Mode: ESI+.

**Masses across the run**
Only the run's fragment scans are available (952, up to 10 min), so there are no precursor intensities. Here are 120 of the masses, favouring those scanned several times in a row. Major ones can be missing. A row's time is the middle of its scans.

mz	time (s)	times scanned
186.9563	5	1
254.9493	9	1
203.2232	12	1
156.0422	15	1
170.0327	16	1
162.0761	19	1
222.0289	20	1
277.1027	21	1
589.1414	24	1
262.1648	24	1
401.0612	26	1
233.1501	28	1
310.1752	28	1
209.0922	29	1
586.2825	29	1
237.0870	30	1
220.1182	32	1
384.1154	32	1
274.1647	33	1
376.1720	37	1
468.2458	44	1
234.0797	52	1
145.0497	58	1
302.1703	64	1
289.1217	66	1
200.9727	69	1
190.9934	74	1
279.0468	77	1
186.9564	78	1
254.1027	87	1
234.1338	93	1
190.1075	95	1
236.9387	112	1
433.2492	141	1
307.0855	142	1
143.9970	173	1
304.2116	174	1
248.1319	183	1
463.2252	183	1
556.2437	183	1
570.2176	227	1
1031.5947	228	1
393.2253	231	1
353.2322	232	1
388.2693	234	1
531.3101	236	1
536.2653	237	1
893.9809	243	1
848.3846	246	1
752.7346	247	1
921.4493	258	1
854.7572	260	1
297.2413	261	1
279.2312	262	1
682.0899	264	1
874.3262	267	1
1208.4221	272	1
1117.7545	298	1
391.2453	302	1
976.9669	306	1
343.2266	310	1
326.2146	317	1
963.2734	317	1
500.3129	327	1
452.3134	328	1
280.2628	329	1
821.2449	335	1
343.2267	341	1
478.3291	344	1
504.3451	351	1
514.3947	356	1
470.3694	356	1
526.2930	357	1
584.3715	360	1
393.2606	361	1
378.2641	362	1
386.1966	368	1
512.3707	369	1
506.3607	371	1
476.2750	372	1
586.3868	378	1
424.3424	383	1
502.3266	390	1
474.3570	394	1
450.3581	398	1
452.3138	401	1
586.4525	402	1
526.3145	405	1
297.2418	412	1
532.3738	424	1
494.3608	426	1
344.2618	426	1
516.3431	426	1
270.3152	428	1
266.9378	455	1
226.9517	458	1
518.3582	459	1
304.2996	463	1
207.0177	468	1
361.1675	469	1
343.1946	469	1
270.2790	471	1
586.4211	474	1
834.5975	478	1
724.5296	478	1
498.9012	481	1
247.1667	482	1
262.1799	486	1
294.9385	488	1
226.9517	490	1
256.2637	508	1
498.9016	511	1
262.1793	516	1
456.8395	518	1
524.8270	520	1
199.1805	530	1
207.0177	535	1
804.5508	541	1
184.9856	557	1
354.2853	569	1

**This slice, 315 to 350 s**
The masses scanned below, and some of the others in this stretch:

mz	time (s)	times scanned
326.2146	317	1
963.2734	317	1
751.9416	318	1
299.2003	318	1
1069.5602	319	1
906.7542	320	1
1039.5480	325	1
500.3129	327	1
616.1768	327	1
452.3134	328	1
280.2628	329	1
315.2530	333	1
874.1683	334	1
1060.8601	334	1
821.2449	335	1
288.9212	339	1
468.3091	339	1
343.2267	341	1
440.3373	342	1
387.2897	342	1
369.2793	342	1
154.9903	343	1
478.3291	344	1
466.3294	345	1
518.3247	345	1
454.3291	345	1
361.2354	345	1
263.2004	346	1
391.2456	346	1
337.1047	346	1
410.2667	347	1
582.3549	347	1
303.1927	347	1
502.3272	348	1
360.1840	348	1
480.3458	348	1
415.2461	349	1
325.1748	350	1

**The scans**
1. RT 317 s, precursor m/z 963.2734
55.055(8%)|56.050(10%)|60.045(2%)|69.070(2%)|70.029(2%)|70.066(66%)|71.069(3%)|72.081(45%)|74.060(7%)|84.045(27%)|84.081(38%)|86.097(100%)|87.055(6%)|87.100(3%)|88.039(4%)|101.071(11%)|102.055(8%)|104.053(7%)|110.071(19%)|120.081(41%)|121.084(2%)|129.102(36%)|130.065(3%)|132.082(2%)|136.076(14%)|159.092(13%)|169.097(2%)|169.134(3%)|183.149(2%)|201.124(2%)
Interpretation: By mass alone: 159.092 C10H11N2+, 136.076 C8H10NO+, 129.102 C6H13N2O+, 120.081 C8H10N+, 110.071 C5H8N3+, 102.055 C4H8NO2+, 101.071 C4H9N2O+, 87.055 C3H7N2O+, 86.097 C5H12N+, 84.081 C5H10N+, 84.045 C4H6NO+, 74.060 C3H8NO+, 72.081 C4H10N+, 70.066 C4H8N+, 56.050 C3H6N+, 55.055 C4H7+.

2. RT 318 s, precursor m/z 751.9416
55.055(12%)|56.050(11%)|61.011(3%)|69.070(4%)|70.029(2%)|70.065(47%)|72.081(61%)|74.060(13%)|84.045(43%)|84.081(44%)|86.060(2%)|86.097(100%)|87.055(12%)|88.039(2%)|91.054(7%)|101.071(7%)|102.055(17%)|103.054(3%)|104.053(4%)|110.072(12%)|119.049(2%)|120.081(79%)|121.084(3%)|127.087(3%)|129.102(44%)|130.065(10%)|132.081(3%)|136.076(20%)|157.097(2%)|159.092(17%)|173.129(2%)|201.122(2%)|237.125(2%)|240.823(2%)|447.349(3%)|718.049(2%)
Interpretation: By mass alone: 159.092 C10H11N2+, 136.076 C8H10NO+, 130.065 C9H8N+, 129.102 C6H13N2O+, 120.081 C8H10N+, 110.072 C5H8N3+, 102.055 C4H8NO2+, 101.071 C4H9N2O+, 91.054 C7H7+, 87.055 C3H7N2O+, 86.097 C5H12N+, 84.081 C5H10N+, 84.045 C4H6NO+, 74.060 C3H8NO+, 72.081 C4H10N+, 70.065 C4H8N+, 56.050 C3H6N+, 55.055 C4H7+.

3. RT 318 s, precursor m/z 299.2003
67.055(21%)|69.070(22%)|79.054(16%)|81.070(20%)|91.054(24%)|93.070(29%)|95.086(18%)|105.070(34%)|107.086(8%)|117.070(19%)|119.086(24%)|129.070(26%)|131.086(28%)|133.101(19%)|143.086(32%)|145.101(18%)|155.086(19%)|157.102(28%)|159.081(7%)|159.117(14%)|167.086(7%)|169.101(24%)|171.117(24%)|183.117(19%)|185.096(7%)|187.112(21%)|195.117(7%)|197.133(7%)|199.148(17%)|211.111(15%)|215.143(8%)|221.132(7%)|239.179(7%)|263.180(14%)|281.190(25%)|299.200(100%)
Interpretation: Ion formula C20H27O2+; adduct and structure open. Confidence 1.00.
Peak assignments: 67.055 = C5H7+ | 69.070 = C5H9+ | 79.054 = C6H7+ | 81.070 = C6H9+ | 91.054 = C7H7+ | 93.070 = C7H9+ | 95.086 = C7H11+ | 105.070 = C8H9+ | 107.086 = C8H11+ | 117.070 = C9H9+ | 119.086 = C9H11+ | 129.070 = C10H9+ | 131.086 = C10H11+ | 133.101 = C10H13+ | 143.086 = C11H11+ | 145.101 = C11H13+ | 155.086 = C12H11+ | 157.102 = C12H13+ | 159.081 = C11H11O+ | 159.117 = C12H15+ | 167.086 = C13H11+ | 169.101 = C13H13+ | 171.117 = C13H15+ | 183.117 = C14H15+ | 185.096 = C13H13O+ | 187.112 = C13H15O+ | 195.117 = C15H15+ | 197.133 = C15H17+ | 199.148 = C15H19+ | 211.111 = C15H15O+ loss of C5H12O | 215.143 = C15H19O+ loss of C5H8O | 221.132 = C17H17+ | 239.179 = C18H23+ loss of C2H4O2 | 263.180 = C20H23+ loss of 2 H2O | 281.190 = C20H25O+ loss of H2O | 299.200 = precursor

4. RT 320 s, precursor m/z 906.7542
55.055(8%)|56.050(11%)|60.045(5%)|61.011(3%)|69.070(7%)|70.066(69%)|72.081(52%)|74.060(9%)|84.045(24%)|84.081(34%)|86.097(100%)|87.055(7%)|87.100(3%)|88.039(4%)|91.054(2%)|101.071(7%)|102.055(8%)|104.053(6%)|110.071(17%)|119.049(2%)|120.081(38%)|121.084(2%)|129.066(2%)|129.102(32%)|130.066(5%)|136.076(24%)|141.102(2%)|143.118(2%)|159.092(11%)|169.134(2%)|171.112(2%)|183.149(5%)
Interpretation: By mass alone: 159.092 C10H11N2+, 136.076 C8H10NO+, 129.102 C6H13N2O+, 120.081 C8H10N+, 110.071 C5H8N3+, 102.055 C4H8NO2+, 101.071 C4H9N2O+, 87.055 C3H7N2O+, 86.097 C5H12N+, 84.081 C5H10N+, 84.045 C4H6NO+, 74.060 C3H8NO+, 72.081 C4H10N+, 70.066 C4H8N+, 69.070 C5H9+, 56.050 C3H6N+, 55.055 C4H7+.

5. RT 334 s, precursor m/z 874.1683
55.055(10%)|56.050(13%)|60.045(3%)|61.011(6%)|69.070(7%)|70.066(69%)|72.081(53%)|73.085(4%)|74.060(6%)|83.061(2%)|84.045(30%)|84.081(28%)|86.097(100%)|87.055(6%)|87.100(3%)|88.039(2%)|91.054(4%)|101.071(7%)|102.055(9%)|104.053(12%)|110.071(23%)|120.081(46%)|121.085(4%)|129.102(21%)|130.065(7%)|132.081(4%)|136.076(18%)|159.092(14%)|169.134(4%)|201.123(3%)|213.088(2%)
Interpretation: By mass alone: 159.092 C10H11N2+, 136.076 C8H10NO+, 130.065 C9H8N+, 129.102 C6H13N2O+, 120.081 C8H10N+, 110.071 C5H8N3+, 102.055 C4H8NO2+, 101.071 C4H9N2O+, 87.055 C3H7N2O+, 86.097 C5H12N+, 84.081 C5H10N+, 84.045 C4H6NO+, 74.060 C3H8NO+, 72.081 C4H10N+, 70.066 C4H8N+, 69.070 C5H9+, 56.050 C3H6N+, 55.055 C4H7+.

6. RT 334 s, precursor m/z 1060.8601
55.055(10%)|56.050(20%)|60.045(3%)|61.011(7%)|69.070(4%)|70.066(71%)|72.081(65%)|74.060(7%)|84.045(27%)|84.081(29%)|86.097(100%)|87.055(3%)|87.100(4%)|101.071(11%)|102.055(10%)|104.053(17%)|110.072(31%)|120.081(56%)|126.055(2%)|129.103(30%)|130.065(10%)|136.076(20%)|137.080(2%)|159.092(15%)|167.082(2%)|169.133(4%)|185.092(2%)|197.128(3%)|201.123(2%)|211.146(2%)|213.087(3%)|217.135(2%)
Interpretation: By mass alone: 159.092 C10H11N2+, 136.076 C8H10NO+, 130.065 C9H8N+, 129.103 C6H13N2O+, 120.081 C8H10N+, 110.072 C5H8N3+, 102.055 C4H8NO2+, 101.071 C4H9N2O+, 86.097 C5H12N+, 84.081 C5H10N+, 84.045 C4H6NO+, 74.060 C3H8NO+, 72.081 C4H10N+, 70.066 C4H8N+, 56.050 C3H6N+, 55.055 C4H7+.

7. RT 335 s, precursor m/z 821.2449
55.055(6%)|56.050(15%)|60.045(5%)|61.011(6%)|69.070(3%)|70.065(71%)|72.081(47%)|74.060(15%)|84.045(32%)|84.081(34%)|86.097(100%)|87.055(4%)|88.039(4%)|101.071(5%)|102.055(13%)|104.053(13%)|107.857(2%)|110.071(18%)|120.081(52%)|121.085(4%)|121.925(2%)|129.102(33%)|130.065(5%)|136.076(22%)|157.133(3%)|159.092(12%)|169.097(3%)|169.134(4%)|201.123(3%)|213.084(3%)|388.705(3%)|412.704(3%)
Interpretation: By mass alone: 159.092 C10H11N2+, 136.076 C8H10NO+, 129.102 C6H13N2O+, 120.081 C8H10N+, 110.071 C5H8N3+, 102.055 C4H8NO2+, 86.097 C5H12N+, 84.081 C5H10N+, 84.045 C4H6NO+, 74.060 C3H8NO+, 72.081 C4H10N+, 70.065 C4H8N+, 60.045 C2H6NO+, 56.050 C3H6N+, 55.055 C4H7+.

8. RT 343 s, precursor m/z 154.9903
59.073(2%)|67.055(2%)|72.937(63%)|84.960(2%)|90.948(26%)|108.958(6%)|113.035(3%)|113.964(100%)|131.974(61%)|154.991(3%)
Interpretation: Likely inorganic or metal-containing ion. Confidence 0.80.

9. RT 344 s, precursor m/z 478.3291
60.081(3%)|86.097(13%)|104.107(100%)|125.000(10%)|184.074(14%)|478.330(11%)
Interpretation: Likely the lipid LPC O-16:2 (C24H48NO6P, [M+H]+). Confidence 0.80.
Peak assignments: 86.097 = C5H12N+ | 104.107 = C5H14NO+ | 125.000 = C2H6O4P+ | 184.074 = C5H15NO4P+ | 478.330 = precursor

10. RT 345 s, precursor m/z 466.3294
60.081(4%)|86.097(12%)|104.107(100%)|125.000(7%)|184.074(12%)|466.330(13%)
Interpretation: A weak lead: LPC O-15:1, C23H48NO6P, [M+H]+. Confidence 0.67.
Peak assignments: 86.097 = C5H12N+ | 104.107 = C5H14NO+ | 125.000 = C2H6O4P+ | 184.074 = C5H15NO4P+ | 466.330 = precursor

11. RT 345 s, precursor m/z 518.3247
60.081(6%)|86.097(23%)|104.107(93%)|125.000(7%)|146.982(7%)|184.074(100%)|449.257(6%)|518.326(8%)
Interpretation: C26H49NO7P+; most likely C26H48NO7P as [M+H]+. No structure assigned. Confidence 0.89. Class: Glycerophospholipids.
Peak assignments: 60.081 = C3H10N+ | 86.097 = C5H12N+ | 104.107 = C5H14NO+ | 125.000 = C2H6O4P+ | 184.074 = C5H15NO4P+ | 518.326 = precursor

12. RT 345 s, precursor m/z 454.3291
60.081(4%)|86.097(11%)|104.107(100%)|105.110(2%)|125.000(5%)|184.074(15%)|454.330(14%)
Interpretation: Likely the lipid LPC O-14:0 (C22H48NO6P, [M+H]+). Confidence 0.81.
Peak assignments: 86.097 = C5H12N+ | 104.107 = C5H14NO+ | 125.000 = C2H6O4P+ | 184.074 = C5H15NO4P+ | 454.330 = precursor

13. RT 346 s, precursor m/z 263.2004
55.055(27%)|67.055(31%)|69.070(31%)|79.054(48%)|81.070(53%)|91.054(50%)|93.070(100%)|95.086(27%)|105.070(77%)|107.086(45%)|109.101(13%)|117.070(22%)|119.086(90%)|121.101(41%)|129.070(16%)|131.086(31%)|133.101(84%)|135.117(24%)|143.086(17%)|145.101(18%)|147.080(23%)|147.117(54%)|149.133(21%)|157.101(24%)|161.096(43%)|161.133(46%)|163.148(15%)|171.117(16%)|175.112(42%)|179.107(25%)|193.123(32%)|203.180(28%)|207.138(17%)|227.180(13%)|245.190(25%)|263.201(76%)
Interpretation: A weak lead: FA 17:3;O, C17H28O3, [M+H-H2O]+. Confidence 0.69.
Peak assignments: 55.055 = C4H7+ | 67.055 = C5H7+ | 69.070 = C5H9+ | 79.054 = C6H7+ | 81.070 = C6H9+ | 91.054 = C7H7+ | 93.070 = C7H9+ | 95.086 = C7H11+ | 105.070 = C8H9+ | 107.086 = C8H11+ | 109.101 = C8H13+ | 117.070 = C9H9+ | 119.086 = C9H11+ | 121.101 = C9H13+ | 129.070 = C10H9+ | 131.086 = C10H11+ | 133.101 = C10H13+ | 135.117 = C10H15+ | 143.086 = C11H11+ | 145.101 = C11H13+ | 147.080 = C10H11O+ | 147.117 = C11H15+ | 149.133 = C11H17+ | 161.096 = C11H13O+ | 161.133 = C12H17+ | 163.148 = C12H19+ | 175.112 = C12H15O+ loss of C5H12O | 179.107 = C11H15O2+ loss of C6H12 | 193.123 = C12H17O2+ loss of C5H10 | 203.180 = C15H23+ loss of C2H4O2 | 207.138 = C13H19O2+ loss of C4H8 | 227.180 = C17H23+ loss of 2 H2O | 245.190 = C17H25O+ loss of H2O | 263.201 = precursor

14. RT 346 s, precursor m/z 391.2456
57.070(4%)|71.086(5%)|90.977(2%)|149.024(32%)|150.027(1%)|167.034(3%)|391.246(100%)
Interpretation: Ion formula probably C21H36NaO5+. This ion alone may not settle the call. Confidence 0.68.
Peak assignments: 57.070 = C4H9+ | 71.086 = C5H11+ | 149.024 = C8H5O3+ | 167.034 = C8H7O4+ | 391.246 = precursor

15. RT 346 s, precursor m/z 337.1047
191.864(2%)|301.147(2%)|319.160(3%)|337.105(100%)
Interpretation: Ion formula probably C18H18NaO5+. A better scan would help confirm this.

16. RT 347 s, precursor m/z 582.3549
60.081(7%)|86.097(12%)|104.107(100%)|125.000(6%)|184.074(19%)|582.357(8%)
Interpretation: A weak lead: LPC 23:6, C31H53NO7P, [M]+. Confidence 0.62.
Peak assignments: 60.081 = C3H10N+ | 86.097 = C5H12N+ | 104.107 = C5H14NO+ | 125.000 = C2H6O4P+ | 184.074 = C5H15NO4P+ | 582.357 = precursor

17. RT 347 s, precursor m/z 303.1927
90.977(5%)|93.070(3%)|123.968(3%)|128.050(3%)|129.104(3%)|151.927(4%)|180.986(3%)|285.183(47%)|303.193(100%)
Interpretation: Ion formula probably C17H28NaO3+. Confidence 0.72.
Peak assignments: 93.070 = C7H9+ | 285.183 = C17H26NaO2+ loss of H2O | 303.193 = precursor

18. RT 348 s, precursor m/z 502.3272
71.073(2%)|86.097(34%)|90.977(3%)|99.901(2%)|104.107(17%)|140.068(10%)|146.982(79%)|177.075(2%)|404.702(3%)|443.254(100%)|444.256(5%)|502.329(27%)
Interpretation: C24H50NNaO6P+; most likely C24H50NO6P as [M+Na]+. No structure assigned. Confidence 0.96.
Peak assignments: 86.097 = C5H12N+ | 104.107 = C5H14NO+ | 140.068 = C5H11NNaO2+ | 146.982 = C2H5NaO4P+ | 443.254 = C21H41NaO6P+ loss of C3H9N | 502.329 = precursor

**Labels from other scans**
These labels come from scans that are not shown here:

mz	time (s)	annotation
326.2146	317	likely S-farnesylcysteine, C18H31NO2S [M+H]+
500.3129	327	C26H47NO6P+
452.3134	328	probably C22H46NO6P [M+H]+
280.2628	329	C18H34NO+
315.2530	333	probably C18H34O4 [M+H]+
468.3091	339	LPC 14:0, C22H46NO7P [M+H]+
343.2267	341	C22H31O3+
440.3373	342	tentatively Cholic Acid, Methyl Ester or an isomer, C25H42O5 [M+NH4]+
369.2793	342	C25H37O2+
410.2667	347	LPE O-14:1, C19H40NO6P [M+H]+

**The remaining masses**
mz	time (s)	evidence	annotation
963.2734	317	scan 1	unassigned
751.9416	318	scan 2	unassigned
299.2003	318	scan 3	C20H27O2+
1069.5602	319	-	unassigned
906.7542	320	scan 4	unassigned
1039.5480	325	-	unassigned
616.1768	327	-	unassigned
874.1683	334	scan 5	unassigned
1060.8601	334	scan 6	unassigned
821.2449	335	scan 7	unassigned
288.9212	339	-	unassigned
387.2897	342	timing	probably [M+H-2H2O]+ of the molecule that gives 440.3373 (tentatively Cholic Acid, Methyl Ester or an isomer)
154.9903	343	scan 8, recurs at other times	probably an inorganic or metal-containing ion (perhaps background, or a peak's tail)
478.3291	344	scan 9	likely LPC O-16:2, C24H48NO6P [M+H]+
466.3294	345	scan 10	tentatively LPC O-15:1, C23H48NO6P [M+H]+
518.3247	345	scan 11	probably C26H48NO7P [M+H]+
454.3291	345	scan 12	likely LPC O-14:0, C22H48NO6P [M+H]+
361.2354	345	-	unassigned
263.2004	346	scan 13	tentatively FA 17:3;O, C17H28O3 [M+H-H2O]+
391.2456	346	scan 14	tentatively C21H36NaO5+
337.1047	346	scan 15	tentatively C18H18NaO5+
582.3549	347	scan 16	tentatively LPC 23:6, C31H53NO7P [M]+
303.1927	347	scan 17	tentatively C17H28NaO3+
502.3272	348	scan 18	probably C24H50NO6P [M+Na]+
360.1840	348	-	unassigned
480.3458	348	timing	probably [M+H]+ of the molecule that gives 502.3272 (C24H50NO6P)
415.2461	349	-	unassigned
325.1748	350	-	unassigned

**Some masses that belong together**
- At 342 s, 2 masses probably come from one molecule, tentatively Cholic Acid, Methyl Ester or an isomer (C25H42O5): 440.3373 [M+NH4]+ and 387.2897 [M+H-2H2O]+.
- At 348 s, 2 masses probably come from one molecule, C24H50NO6P: 502.3272 [M+Na]+ and 480.3458 [M+H]+.